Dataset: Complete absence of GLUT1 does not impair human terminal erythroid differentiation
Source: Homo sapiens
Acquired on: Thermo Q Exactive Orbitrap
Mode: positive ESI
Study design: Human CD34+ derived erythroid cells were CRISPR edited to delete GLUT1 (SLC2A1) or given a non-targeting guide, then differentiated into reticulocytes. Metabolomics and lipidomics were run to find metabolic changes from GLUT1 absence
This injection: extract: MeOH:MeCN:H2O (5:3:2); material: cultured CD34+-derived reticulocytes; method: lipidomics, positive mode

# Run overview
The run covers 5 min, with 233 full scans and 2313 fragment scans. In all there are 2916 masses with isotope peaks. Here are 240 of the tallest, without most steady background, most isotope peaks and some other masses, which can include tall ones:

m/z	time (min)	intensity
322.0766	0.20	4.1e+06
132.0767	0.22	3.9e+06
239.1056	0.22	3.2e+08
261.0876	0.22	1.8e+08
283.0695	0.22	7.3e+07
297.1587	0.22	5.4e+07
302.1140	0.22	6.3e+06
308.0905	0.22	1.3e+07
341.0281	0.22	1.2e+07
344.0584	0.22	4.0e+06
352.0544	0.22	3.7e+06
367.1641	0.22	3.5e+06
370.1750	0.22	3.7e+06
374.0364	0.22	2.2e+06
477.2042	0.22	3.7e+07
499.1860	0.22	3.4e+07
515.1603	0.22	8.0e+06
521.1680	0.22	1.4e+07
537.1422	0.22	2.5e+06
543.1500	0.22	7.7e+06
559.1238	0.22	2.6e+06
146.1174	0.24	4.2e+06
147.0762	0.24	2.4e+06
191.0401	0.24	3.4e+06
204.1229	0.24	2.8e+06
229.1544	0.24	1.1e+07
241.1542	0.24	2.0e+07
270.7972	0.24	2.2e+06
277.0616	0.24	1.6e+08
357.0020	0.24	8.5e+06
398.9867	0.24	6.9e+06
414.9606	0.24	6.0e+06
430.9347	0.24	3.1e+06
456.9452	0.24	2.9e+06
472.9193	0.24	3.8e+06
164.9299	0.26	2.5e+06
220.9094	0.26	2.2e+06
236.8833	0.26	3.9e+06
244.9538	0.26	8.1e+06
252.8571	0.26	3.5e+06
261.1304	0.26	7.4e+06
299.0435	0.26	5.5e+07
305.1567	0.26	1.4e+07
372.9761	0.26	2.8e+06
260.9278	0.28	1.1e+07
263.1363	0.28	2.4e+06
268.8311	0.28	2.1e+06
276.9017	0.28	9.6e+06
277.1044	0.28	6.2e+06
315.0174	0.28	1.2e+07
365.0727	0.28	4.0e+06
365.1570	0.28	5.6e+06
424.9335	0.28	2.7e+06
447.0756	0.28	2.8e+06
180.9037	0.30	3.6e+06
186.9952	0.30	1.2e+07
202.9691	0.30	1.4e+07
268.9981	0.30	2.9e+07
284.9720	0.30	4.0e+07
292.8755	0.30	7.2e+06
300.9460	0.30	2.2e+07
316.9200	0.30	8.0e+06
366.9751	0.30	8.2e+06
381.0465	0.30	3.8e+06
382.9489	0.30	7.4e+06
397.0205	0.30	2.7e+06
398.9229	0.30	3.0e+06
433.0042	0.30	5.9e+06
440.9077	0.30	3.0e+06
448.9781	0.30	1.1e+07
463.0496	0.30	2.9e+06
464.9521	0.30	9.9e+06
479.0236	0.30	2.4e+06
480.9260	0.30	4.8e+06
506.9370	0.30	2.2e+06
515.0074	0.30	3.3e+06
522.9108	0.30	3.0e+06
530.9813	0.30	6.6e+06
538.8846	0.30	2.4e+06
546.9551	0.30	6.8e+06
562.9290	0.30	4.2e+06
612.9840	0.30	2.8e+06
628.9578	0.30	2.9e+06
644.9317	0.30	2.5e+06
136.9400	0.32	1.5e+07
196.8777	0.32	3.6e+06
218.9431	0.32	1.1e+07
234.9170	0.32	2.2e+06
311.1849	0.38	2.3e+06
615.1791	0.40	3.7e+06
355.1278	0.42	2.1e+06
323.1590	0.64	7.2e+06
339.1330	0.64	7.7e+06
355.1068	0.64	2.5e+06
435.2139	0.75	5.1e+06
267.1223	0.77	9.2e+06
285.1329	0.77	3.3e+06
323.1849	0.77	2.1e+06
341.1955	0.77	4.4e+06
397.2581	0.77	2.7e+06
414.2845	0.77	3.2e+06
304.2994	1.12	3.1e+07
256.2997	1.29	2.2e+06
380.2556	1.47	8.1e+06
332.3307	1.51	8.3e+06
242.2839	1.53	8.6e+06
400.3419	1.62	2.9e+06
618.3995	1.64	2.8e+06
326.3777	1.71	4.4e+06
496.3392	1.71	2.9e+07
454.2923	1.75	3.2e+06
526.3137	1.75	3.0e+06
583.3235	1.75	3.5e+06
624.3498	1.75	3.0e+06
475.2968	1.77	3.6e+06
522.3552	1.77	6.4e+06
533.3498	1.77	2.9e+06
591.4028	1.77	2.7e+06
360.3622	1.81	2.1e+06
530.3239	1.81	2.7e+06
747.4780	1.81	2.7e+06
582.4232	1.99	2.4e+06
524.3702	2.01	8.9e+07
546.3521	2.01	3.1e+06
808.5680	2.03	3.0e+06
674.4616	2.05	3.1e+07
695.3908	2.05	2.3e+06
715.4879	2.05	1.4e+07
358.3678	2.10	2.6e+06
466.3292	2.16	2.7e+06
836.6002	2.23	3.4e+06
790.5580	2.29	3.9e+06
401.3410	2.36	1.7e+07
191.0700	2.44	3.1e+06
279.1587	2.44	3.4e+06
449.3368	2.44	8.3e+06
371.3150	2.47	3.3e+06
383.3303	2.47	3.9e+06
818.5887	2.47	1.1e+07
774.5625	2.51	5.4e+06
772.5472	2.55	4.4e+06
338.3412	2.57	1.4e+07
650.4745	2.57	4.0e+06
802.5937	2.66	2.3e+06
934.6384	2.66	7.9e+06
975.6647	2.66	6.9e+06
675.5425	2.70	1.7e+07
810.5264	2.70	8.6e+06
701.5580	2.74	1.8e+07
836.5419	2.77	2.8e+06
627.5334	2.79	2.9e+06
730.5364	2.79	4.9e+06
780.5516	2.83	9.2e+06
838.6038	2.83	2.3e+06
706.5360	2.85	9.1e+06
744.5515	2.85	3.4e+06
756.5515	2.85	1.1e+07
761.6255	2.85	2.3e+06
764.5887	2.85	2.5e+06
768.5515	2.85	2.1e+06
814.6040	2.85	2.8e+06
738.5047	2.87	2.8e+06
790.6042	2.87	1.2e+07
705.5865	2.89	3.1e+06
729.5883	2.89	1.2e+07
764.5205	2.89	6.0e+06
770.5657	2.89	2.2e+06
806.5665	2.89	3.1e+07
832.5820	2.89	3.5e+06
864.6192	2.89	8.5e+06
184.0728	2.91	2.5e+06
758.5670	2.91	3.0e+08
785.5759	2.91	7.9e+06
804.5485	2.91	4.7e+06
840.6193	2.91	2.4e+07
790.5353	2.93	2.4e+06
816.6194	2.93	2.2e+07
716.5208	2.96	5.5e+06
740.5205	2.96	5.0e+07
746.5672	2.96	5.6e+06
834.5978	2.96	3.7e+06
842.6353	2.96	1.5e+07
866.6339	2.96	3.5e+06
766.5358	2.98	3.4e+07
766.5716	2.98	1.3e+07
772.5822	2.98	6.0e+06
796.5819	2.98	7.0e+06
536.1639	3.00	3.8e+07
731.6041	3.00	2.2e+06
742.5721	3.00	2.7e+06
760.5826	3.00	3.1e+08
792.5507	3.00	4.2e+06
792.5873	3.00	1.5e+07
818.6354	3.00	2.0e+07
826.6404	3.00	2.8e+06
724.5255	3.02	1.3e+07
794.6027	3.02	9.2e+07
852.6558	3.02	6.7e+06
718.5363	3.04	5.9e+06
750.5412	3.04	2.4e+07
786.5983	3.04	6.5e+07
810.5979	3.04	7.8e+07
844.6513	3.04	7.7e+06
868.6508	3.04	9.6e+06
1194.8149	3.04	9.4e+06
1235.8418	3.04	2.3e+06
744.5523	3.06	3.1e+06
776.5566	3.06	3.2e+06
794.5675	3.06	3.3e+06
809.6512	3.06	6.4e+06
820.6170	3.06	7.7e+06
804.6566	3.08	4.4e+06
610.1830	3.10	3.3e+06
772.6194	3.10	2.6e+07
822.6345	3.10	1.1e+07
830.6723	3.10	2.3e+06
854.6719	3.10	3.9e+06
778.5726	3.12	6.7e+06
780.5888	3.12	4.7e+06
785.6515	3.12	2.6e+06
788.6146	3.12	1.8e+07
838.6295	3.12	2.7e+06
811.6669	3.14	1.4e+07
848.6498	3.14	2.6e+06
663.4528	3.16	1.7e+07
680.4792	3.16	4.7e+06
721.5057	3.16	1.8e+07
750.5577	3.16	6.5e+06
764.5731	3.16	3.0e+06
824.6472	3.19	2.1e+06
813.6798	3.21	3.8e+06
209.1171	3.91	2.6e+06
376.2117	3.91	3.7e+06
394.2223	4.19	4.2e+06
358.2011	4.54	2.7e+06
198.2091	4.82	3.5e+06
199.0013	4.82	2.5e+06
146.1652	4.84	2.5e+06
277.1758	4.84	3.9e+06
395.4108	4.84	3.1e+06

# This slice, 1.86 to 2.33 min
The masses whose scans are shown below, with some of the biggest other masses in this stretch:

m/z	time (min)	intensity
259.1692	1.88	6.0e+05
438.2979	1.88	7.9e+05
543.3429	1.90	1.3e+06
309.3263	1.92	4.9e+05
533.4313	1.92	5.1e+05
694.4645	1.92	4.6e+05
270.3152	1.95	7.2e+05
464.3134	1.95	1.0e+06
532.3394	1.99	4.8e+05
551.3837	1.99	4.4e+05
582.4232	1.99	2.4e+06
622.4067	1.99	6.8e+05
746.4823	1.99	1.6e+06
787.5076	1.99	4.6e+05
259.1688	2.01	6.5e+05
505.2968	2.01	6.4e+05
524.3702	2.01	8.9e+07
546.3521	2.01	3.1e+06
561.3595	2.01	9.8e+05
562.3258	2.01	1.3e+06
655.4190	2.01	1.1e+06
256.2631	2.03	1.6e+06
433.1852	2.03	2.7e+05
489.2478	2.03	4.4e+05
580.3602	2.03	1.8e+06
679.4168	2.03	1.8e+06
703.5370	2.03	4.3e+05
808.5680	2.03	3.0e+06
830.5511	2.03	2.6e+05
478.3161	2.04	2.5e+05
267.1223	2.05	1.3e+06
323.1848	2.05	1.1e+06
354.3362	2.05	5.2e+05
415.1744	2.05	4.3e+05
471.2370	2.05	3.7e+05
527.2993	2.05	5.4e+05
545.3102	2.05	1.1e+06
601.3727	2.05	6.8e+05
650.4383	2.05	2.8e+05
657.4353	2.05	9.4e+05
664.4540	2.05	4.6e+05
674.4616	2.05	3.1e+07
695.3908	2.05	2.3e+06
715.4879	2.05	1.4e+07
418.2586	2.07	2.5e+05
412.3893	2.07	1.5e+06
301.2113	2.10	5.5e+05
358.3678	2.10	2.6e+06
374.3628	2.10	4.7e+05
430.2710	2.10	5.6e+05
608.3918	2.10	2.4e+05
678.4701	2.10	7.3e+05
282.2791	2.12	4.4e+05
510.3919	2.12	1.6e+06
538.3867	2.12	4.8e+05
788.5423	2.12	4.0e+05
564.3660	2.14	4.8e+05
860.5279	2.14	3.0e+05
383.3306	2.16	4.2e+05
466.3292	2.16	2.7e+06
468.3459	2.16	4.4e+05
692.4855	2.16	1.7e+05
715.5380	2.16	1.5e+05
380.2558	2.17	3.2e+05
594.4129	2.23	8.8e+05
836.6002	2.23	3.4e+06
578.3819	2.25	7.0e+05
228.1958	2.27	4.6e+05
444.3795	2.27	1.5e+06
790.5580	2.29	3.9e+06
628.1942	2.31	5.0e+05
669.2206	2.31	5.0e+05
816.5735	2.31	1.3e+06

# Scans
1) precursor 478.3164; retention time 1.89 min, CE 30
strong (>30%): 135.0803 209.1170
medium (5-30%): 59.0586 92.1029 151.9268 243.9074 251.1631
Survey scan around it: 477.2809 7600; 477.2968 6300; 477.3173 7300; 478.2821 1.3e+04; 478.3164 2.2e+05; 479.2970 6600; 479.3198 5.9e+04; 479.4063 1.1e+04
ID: C27H44NO6+; most likely C27H40O6 as [M+NH4]+. No structure assigned. A better scan would help confirm this. Estimated probability 0.76.
Possible structures for C27H40O6 [M+NH4]+ (probability): 0.29 CC(C)OCC(O)COc1ccc(C(C)(C)c2ccc(OCC(O)COC(C)C)cc2)cc1; 0.71 other
Fragment ions: m/z 209.1170 C12H17O3+; m/z 135.0803 C9H11O+

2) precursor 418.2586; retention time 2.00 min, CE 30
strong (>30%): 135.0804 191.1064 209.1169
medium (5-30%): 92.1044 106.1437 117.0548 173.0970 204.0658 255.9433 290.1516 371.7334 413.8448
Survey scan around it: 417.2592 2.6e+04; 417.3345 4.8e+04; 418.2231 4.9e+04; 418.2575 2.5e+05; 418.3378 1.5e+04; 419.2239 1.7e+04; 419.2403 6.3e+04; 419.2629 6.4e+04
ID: C24H36NO5+; most likely C24H32O5 as [M+NH4]+. No structure assigned. Estimated probability 0.98. Likely class: Benzene and substituted derivatives.
Possible structures for C24H32O5 [M+NH4]+ (probability): 0.27 CCCOCC(O)COc1ccc(C(C)(C)c2ccc(OCC3CO3)cc2)cc1; 0.16 CC(C)OCC(O)COc1ccc(C(C)(C)c2ccc(OCC3CO3)cc2)cc1 (in silico); 0.57 other
Fragment ions: m/z 209.1169 C12H17O3+; m/z 204.0658 C11H10NO3+; m/z 191.1064 C12H15O2+; m/z 173.0970 C12H13O+; m/z 135.0804 C9H11O+; m/z 117.0548 C5H9O3+

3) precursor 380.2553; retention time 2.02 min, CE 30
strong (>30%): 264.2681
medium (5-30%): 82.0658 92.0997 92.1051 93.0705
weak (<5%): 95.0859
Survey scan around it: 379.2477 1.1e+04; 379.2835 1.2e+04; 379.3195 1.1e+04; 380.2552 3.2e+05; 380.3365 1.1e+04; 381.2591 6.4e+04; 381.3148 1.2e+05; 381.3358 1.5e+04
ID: Composition C18H39NO5P+; not identified further.

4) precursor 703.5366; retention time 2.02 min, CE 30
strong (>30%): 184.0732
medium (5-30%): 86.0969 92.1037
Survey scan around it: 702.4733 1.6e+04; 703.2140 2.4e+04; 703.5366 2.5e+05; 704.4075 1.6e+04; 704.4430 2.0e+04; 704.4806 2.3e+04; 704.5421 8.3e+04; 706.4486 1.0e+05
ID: Tentatively the lipid PC O-30:3 (C38H72NO7P, [M+NH4]+). A better scan would help confirm this. Estimated probability 0.69.
Fragment ions: m/z 184.0732 C5H15NO4P+; m/z 86.0969 C5H12N+

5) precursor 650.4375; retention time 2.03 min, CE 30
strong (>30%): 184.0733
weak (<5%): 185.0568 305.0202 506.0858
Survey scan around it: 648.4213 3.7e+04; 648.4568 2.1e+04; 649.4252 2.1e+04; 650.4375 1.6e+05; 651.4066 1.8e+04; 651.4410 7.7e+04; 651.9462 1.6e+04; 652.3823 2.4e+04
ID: Tentatively the lipid PC 25:1;O (C33H64NO9P, [M+H]+). Estimated probability 0.57.
Fragment ions: m/z 184.0733 C5H15NO4P+

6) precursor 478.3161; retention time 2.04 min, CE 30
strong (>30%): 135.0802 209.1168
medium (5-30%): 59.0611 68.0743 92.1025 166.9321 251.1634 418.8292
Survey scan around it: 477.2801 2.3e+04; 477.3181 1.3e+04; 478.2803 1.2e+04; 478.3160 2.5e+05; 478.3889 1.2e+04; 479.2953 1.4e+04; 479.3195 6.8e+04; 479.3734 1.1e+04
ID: Ion formula probably C27H44NO6+. A better scan would help confirm this.

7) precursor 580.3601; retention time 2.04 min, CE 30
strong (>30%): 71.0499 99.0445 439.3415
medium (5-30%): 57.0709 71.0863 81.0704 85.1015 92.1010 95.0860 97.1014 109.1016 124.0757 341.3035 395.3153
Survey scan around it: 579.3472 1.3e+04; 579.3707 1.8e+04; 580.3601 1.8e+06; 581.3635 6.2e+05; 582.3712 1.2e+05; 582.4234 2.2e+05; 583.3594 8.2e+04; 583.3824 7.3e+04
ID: Composition C28H55NO9P+; not identified further. Estimated probability 1.00.
Fragment ions: m/z 439.3415 C26H47O5+; m/z 395.3153 C24H43O4+; m/z 124.0757 C7H10NO+; m/z 109.1016 C8H13+; m/z 99.0445 C5H7O2+; m/z 97.1014 C7H13+; m/z 95.0860 C7H11+; m/z 85.1015 C6H13+; m/z 81.0704 C6H9+; m/z 71.0863 C5H11+; m/z 71.0499 C4H7O+; m/z 57.0709 C4H9+

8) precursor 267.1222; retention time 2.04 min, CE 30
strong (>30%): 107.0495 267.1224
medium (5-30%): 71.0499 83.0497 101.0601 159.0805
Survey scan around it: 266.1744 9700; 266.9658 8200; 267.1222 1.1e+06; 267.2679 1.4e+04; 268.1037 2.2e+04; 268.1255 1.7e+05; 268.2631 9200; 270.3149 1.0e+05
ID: Level 3: related to the [M+H-H2O]+ ion of Phomopsolid B, CC=C(C)C(=O)OC1C=CC(=O)OC1C=CC(O)C(C)O, with -C (-12.0000 Da). Ion formula C14H19O5+. The scaffold is a hypothesis.
Fragment ions: m/z 267.1224 C14H19O5+ precursor; m/z 107.0495 C7H7O+; m/z 101.0601 C5H9O2+; m/z 83.0497 C5H7O+; m/z 71.0499 C4H7O+

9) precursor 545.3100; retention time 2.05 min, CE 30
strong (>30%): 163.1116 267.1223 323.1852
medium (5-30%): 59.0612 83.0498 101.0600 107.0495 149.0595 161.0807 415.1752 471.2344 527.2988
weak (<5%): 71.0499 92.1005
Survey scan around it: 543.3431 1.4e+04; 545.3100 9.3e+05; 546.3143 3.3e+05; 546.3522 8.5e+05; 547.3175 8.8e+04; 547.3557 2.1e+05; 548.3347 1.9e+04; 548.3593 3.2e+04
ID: Composition C31H45O8+; not identified further. Estimated probability 1.00.
Fragment ions: m/z 415.1752 C23H27O7+; m/z 323.1852 C18H27O5+; m/z 267.1223 C14H19O5+; m/z 163.1116 C11H15O+; m/z 161.0807 C7H13O4+; m/z 149.0595 C9H9O2+; m/z 107.0495 C7H7O+; m/z 101.0600 C5H9O2+; m/z 83.0498 C5H7O+; m/z 71.0499 C4H7O+

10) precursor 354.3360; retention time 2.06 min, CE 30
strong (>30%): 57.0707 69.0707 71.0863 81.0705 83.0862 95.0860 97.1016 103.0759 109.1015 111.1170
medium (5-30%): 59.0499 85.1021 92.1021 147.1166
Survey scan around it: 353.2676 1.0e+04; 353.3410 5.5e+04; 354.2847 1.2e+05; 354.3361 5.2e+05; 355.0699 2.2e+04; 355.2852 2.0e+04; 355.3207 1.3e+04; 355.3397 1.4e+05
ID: Composition C22H44NO2+; not identified further. Estimated probability 0.99.
Fragment ions: m/z 147.1166 C11H15+; m/z 111.1170 C8H15+; m/z 109.1015 C8H13+; m/z 103.0759 C5H11O2+; m/z 97.1016 C7H13+; m/z 95.0860 C7H11+; m/z 85.1021 C6H13+; m/z 83.0862 C6H11+; m/z 81.0705 C6H9+; m/z 71.0863 C5H11+; m/z 69.0707 C5H9+; m/z 59.0499 C3H7O+; m/z 57.0707 C4H9+

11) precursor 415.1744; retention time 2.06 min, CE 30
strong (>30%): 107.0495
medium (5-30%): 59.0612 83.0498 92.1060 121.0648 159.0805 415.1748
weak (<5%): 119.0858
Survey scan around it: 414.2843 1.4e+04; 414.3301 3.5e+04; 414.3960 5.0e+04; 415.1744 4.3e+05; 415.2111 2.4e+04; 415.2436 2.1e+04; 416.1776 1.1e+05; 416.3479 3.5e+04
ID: Comes out with scan 9, which has this ion among its fragments, so it may be a piece formed before the scan. From this scan alone: Unknown.

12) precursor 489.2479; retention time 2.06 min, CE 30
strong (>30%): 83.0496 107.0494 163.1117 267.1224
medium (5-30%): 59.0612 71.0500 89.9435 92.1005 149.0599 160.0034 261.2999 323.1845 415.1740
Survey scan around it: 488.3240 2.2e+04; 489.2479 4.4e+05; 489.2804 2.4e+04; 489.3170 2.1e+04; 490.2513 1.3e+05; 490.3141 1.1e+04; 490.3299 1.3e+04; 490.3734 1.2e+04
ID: C27H37O8+; most likely C27H36O8 as [M+H]+. No structure assigned. Estimated probability 0.93.
Possible structures for C27H36O8 [M+H]+ (probability): 0.19 CC(C)(C)c1cc(CCC(=O)OCC(CO)(CO)COC(=O)CCc2ccc(O)cc2)ccc1O (in silico); 0.81 other
Fragment ions: m/z 267.1224 C14H19O5+; m/z 163.1117 C11H15O+; m/z 149.0599 C9H9O2+; m/z 107.0494 C7H7O+; m/z 83.0496 C5H7O+; m/z 71.0500 C4H7O+

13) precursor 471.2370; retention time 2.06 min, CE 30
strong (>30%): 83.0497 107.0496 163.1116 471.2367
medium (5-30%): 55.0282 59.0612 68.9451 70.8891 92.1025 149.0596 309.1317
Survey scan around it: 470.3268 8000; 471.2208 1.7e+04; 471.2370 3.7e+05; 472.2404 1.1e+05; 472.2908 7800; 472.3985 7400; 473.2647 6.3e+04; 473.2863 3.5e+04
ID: Appears at about the same time as scan 12, and together they fit one molecule, C27H36O8, as [M+H]+ there and [M+H-H2O]+ here. The ion is then C27H35O7+.
Fragment ions: m/z 471.2367 C27H35O7+ precursor; m/z 163.1116 C11H15O+; m/z 149.0596 C9H9O2+; m/z 107.0496 C7H7O+; m/z 83.0497 C5H7O+

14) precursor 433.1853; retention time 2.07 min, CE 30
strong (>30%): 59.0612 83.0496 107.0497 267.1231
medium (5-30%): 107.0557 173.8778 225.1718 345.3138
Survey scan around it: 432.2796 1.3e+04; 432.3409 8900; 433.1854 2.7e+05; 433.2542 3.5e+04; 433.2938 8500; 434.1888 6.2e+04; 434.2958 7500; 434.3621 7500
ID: No confident match or formula.

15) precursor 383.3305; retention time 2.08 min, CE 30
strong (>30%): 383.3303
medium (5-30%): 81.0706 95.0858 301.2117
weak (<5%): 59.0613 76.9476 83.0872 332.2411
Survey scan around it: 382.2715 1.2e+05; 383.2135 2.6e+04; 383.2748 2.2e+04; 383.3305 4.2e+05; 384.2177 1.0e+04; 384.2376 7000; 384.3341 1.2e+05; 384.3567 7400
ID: Composition C27H43O+; not identified further. A better scan would help confirm this.

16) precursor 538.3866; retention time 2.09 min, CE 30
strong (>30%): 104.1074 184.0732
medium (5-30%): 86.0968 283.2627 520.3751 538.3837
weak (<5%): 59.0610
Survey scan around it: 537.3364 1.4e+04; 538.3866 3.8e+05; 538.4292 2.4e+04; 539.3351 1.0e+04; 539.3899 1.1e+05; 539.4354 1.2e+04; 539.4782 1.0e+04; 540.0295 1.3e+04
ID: [M+H]+ of LPC 19:0, C27H56NO7P (rule-based lipid annotation).
Fragment ions: m/z 538.3837 C27H57NO7P+ precursor; m/z 184.0732 C5H15NO4P+; m/z 104.1074 C5H14NO+; m/z 86.0968 C5H12N+

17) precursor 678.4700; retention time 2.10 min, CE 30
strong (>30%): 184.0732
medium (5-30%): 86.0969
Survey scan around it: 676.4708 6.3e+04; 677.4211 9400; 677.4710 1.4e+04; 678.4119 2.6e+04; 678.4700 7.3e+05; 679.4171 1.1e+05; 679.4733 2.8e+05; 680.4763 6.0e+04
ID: Composition C35H69NO9P+; not identified further. Estimated probability 0.98.
Fragment ions: m/z 184.0732 C5H15NO4P+; m/z 86.0969 C5H12N+

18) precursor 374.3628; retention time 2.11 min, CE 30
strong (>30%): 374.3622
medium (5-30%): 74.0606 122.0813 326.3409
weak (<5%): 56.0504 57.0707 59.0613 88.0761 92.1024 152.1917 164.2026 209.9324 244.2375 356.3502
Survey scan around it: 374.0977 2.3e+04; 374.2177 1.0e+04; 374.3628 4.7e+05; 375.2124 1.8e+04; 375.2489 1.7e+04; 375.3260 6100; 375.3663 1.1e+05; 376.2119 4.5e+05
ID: Not annotated.

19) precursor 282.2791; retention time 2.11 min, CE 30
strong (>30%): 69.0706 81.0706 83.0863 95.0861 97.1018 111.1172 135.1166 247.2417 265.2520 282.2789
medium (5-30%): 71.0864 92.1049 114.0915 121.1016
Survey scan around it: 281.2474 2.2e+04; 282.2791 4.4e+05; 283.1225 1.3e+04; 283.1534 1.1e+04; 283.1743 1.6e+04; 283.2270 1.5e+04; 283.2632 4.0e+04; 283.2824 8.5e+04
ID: Level 3: C18H35NO | [M+H]+ | FA 18:1 amide or isomer.
Fragment ions: m/z 282.2789 C18H36NO+ precursor; m/z 247.2417 C18H31+; m/z 135.1166 C10H15+; m/z 121.1016 C9H13+; m/z 114.0915 C6H12NO+; m/z 111.1172 C8H15+; m/z 97.1018 C7H13+; m/z 95.0861 C7H11+; m/z 83.0863 C6H11+; m/z 81.0706 C6H9+; m/z 71.0864 C5H11+; m/z 69.0706 C5H9+

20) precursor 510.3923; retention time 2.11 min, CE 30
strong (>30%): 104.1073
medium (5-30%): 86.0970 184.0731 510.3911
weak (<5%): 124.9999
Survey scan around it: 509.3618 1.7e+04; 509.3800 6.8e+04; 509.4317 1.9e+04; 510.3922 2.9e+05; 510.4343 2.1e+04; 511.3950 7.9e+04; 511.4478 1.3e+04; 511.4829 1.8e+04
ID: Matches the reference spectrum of LPC O-18:0: C26H56NO6P, ion [M+H]+.
Fragment ions: m/z 510.3911 C26H57NO6P+ precursor; m/z 184.0731 C5H15NO4P+; m/z 124.9999 C2H6O4P+; m/z 104.1073 C5H14NO+; m/z 86.0970 C5H12N+

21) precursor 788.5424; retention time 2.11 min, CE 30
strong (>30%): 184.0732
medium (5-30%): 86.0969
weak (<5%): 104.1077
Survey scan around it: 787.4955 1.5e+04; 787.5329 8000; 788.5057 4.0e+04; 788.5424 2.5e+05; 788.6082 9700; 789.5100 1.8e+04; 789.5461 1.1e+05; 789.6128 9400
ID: Probably PS 36:2, C42H78NO10P, as [M+H]+. Estimated probability 0.82.
Fragment ions: m/z 184.0732 C5H15NO4P+; m/z 104.1077 C5H14NO+; m/z 86.0969 C5H12N+

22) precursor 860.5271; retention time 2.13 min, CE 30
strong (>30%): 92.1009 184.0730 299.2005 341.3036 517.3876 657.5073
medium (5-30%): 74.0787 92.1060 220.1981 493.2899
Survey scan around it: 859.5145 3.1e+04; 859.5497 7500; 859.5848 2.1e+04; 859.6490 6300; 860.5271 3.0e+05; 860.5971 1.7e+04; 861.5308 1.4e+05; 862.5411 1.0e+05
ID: Ion formula probably C44H79NO13P+. Estimated probability 0.69.
Fragment ions: m/z 657.5073 C34H74O9P+; m/z 299.2005 C20H27O2+; m/z 184.0730 C5H15NO4P+

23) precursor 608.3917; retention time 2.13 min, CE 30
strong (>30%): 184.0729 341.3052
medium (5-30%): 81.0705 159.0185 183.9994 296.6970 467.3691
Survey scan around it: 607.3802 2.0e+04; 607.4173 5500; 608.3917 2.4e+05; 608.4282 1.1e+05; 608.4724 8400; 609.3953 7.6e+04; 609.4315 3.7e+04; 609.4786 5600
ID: Ion formula probably C30H59NO9P+. Estimated probability 0.66.
Fragment ions: m/z 341.3052 C21H41O3+; m/z 184.0729 C5H15NO4P+; m/z 81.0705 C6H9+

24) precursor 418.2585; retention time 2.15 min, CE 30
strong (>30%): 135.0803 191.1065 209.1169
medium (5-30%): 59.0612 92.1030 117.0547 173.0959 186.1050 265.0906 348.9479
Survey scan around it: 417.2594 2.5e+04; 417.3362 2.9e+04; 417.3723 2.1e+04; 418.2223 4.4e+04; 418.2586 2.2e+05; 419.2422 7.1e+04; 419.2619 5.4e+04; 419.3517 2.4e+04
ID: C24H36NO5+; most likely C24H32O5 as [M+NH4]+. No structure assigned. Estimated probability 0.98.
Possible structures for C24H32O5 [M+NH4]+ (probability): 0.27 CCCOCC(O)COc1ccc(C(C)(C)c2ccc(OCC3CO3)cc2)cc1; 0.16 CC(C)OCC(O)COc1ccc(C(C)(C)c2ccc(OCC3CO3)cc2)cc1 (in silico); 0.57 other
Fragment ions: m/z 209.1169 C12H17O3+; m/z 191.1065 C12H15O2+; m/z 173.0959 C12H13O+; m/z 135.0803 C9H11O+; m/z 117.0547 C5H9O3+

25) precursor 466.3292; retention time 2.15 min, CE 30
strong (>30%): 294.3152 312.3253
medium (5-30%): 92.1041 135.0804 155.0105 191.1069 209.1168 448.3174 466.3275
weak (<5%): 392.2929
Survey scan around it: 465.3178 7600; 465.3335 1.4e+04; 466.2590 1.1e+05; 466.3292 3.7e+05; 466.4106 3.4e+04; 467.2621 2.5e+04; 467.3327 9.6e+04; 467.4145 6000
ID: C23H49NO6P+; most likely C23H48NO6P as [M+H]+. No structure assigned. Estimated probability 0.95.
Fragment ions: m/z 466.3275 C23H49NO6P+ precursor; m/z 392.2929 C20H43NO4P+; m/z 294.3152 C20H40N+; m/z 191.1069 C12H15O2+; m/z 155.0105 C3H8O5P+; m/z 135.0804 C9H11O+

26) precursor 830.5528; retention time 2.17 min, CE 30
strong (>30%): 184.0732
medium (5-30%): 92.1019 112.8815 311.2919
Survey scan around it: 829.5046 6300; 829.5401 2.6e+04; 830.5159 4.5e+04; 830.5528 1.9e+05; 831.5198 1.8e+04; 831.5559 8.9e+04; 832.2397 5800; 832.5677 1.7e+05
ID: Tentatively CCCCCCCCCCCCCCCC(=O)OC(COC(=O)CCCC=CCC1C(O)CC(=O)C1C=CC(O)CCCCC)COP(=O)([O-])OCC[N+](C)(C)C or a related isomer (C44H80NO11P, [M+H]+). Estimated probability 0.50.
Fragment ions: m/z 184.0732 C5H15NO4P+

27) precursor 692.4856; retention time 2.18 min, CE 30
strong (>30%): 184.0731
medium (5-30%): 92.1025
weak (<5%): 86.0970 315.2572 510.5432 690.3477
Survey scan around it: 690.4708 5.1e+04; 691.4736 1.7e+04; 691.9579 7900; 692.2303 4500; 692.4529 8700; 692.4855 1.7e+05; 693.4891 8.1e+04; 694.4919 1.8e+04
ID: Composition C36H71NO9P+; not identified further. A better scan would help confirm this. Estimated probability 0.95.
Fragment ions: m/z 184.0731 C5H15NO4P+; m/z 86.0970 C5H12N+

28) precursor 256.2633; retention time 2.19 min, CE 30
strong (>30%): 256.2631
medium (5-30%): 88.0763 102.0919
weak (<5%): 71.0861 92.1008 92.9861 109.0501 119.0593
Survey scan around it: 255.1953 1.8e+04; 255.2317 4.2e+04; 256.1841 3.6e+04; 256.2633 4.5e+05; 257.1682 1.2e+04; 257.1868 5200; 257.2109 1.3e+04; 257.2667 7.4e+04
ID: Composition C16H34NO+; not identified further. Estimated probability 0.96.
Possible structures for C16H33NO [M+H]+ (probability): 0.20 N-(9-methyldecyl)pentanamide, CCCCC(=O)NCCCCCCCCC(C)C; 0.12 Palmitamide, CCCCCCCCCCCCCCCC(N)=O; 0.10 4-Dodecylmorpholine, CCCCCCCCCCCCN1CCOCC1; 0.05 N-tetradecylacetamide, CCCCCCCCCCCCCCNC(C)=O; 0.53 other
Fragment ions: m/z 256.2631 C16H34NO+ precursor; m/z 102.0919 C5H12NO+; m/z 88.0763 C4H10NO+; m/z 71.0861 C5H11+

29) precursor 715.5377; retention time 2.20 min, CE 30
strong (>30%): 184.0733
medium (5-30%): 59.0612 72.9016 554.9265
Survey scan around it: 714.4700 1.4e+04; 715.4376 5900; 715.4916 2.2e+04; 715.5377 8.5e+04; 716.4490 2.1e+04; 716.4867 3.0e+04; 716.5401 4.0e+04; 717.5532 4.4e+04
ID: Ion formula probably C39H76N2O7P+.
Fragment ions: m/z 184.0733 C5H15NO4P+; m/z 59.0612 C2H7N2+

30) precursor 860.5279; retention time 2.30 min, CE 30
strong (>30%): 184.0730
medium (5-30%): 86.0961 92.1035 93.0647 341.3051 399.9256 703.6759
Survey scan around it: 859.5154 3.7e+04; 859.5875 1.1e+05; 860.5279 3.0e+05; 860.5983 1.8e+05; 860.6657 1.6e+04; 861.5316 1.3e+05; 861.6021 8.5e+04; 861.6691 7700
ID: Ion formula probably C44H79NO13P+. Estimated probability 0.51.
Possible structures for C44H78NO13P [M+H]+ (probability): 0.12 CCCCCCCCCCCCCCCCCC(=O)OCC(COP(=O)(O)OCC(N)C(=O)O)OC(=O)CCCC=CCC1C2CC(OO2)C1C=CC(O)CCCCC; 0.88 other
Fragment ions: m/z 341.3051 C21H41O3+; m/z 184.0730 C5H15NO4P+; m/z 86.0961 C5H12N+

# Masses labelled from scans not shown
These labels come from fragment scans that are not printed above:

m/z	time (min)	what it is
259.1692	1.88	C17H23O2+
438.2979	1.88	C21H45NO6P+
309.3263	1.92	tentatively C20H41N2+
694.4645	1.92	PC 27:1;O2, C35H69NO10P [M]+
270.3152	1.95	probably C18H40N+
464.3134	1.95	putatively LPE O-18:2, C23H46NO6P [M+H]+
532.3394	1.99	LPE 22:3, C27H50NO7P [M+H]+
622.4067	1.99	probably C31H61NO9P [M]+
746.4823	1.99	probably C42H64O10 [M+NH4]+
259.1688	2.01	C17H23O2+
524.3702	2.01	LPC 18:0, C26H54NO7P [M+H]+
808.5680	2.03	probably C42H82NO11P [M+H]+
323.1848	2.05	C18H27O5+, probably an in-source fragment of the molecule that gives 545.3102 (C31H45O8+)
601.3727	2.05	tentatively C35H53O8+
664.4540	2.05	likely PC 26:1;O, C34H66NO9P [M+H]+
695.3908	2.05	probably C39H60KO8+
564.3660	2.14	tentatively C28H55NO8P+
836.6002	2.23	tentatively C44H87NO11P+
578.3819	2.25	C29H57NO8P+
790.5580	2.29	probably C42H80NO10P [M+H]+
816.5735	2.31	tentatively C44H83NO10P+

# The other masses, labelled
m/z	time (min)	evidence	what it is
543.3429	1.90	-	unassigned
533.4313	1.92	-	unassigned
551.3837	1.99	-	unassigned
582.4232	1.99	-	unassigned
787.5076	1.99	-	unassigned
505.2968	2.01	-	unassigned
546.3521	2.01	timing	probably [M+Na]+ of the molecule that gives 524.3702 (LPC 18:0)
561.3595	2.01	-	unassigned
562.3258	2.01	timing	probably [M+K]+ of the molecule that gives 524.3702 (LPC 18:0)
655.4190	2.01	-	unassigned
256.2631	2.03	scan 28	C16H34NO+
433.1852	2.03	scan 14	unassigned
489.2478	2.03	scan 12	probably C27H36O8 [M+H]+
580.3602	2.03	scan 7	C28H55NO9P+
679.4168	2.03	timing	probably [M+Na]+ of the molecule that gives 695.3908 (C39H60O8)
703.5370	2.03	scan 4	tentatively PC O-30:3, C38H72NO7P [M+NH4]+
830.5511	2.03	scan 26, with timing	tentatively CCCCCCCCCCCCCCCC(=O)OC(COC(=O)CCCC=CCC1C(O)CC(=O)C1C=CC(O)CCCCC)COP(=O)([O-])OCC[N+](C)(C)C or an isomer, C44H80NO11P [M+H]+, though it may just be [M+Na]+ of the molecule that gives 808.5680 (C42H82NO11P)
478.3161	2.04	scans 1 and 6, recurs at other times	probably C27H40O6 [M+NH4]+ (perhaps background, or a peak's tail)
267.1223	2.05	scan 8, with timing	C14H19O5+, probably an in-source fragment of the molecule that gives 545.3102 (C31H45O8+)
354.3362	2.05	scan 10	C22H44NO2+
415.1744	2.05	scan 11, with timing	probably an in-source fragment of the molecule that gives 545.3102 (C31H45O8+)
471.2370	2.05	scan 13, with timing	probably [M+H-H2O]+ of the molecule that gives 489.2478 (C27H36O8)
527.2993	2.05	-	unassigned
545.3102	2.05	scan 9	C31H45O8+
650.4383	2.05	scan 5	tentatively PC 25:1;O, C33H64NO9P [M+H]+
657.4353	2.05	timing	probably [M+H]+ of the molecule that gives 695.3908 (C39H60O8)
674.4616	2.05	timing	probably [M+NH4]+ of the molecule that gives 695.3908 (C39H60O8)
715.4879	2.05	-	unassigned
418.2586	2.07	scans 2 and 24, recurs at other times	probably C24H32O5 [M+NH4]+ (perhaps background, or a peak's tail)
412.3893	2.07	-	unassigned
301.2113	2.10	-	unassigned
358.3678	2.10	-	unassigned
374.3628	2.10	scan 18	unassigned
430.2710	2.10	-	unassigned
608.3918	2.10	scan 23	tentatively C30H59NO9P+
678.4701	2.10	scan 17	C35H69NO9P+
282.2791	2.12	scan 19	tentatively FA 18:1 amide or an isomer, C18H35NO [M+H]+, usually a lab contaminant
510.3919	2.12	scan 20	putatively LPC O-18:0, C26H56NO6P [M+H]+
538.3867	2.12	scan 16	LPC 19:0, C27H56NO7P [M+H]+
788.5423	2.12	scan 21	likely PS 36:2, C42H78NO10P [M+H]+
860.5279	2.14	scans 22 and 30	tentatively C44H79NO13P+
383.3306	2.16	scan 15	probably C27H43O+
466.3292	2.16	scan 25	probably C23H48NO6P [M+H]+
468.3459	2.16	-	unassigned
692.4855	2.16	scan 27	probably C36H71NO9P+
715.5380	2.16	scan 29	tentatively C39H76N2O7P+
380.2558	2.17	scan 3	probably C18H39NO5P+
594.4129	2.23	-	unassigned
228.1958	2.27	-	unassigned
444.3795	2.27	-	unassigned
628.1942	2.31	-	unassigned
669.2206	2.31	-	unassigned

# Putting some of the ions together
- At 2.01 min, 3 masses probably come from one molecule, LPC 18:0 (C26H54NO7P): 524.3702 [M+H]+, 546.3521 [M+Na]+ and 562.3258 [M+K]+.
- At 2.03 min, 2 masses probably come from one molecule, C27H36O8: 489.2478 [M+H]+ and 471.2370 [M+H-H2O]+.
- At 2.05 min, 4 masses probably come from one molecule, C39H60O8: 695.3908 [M+K]+, 657.4353 [M+H]+, 679.4168 [M+Na]+ and 674.4616 [M+NH4]+.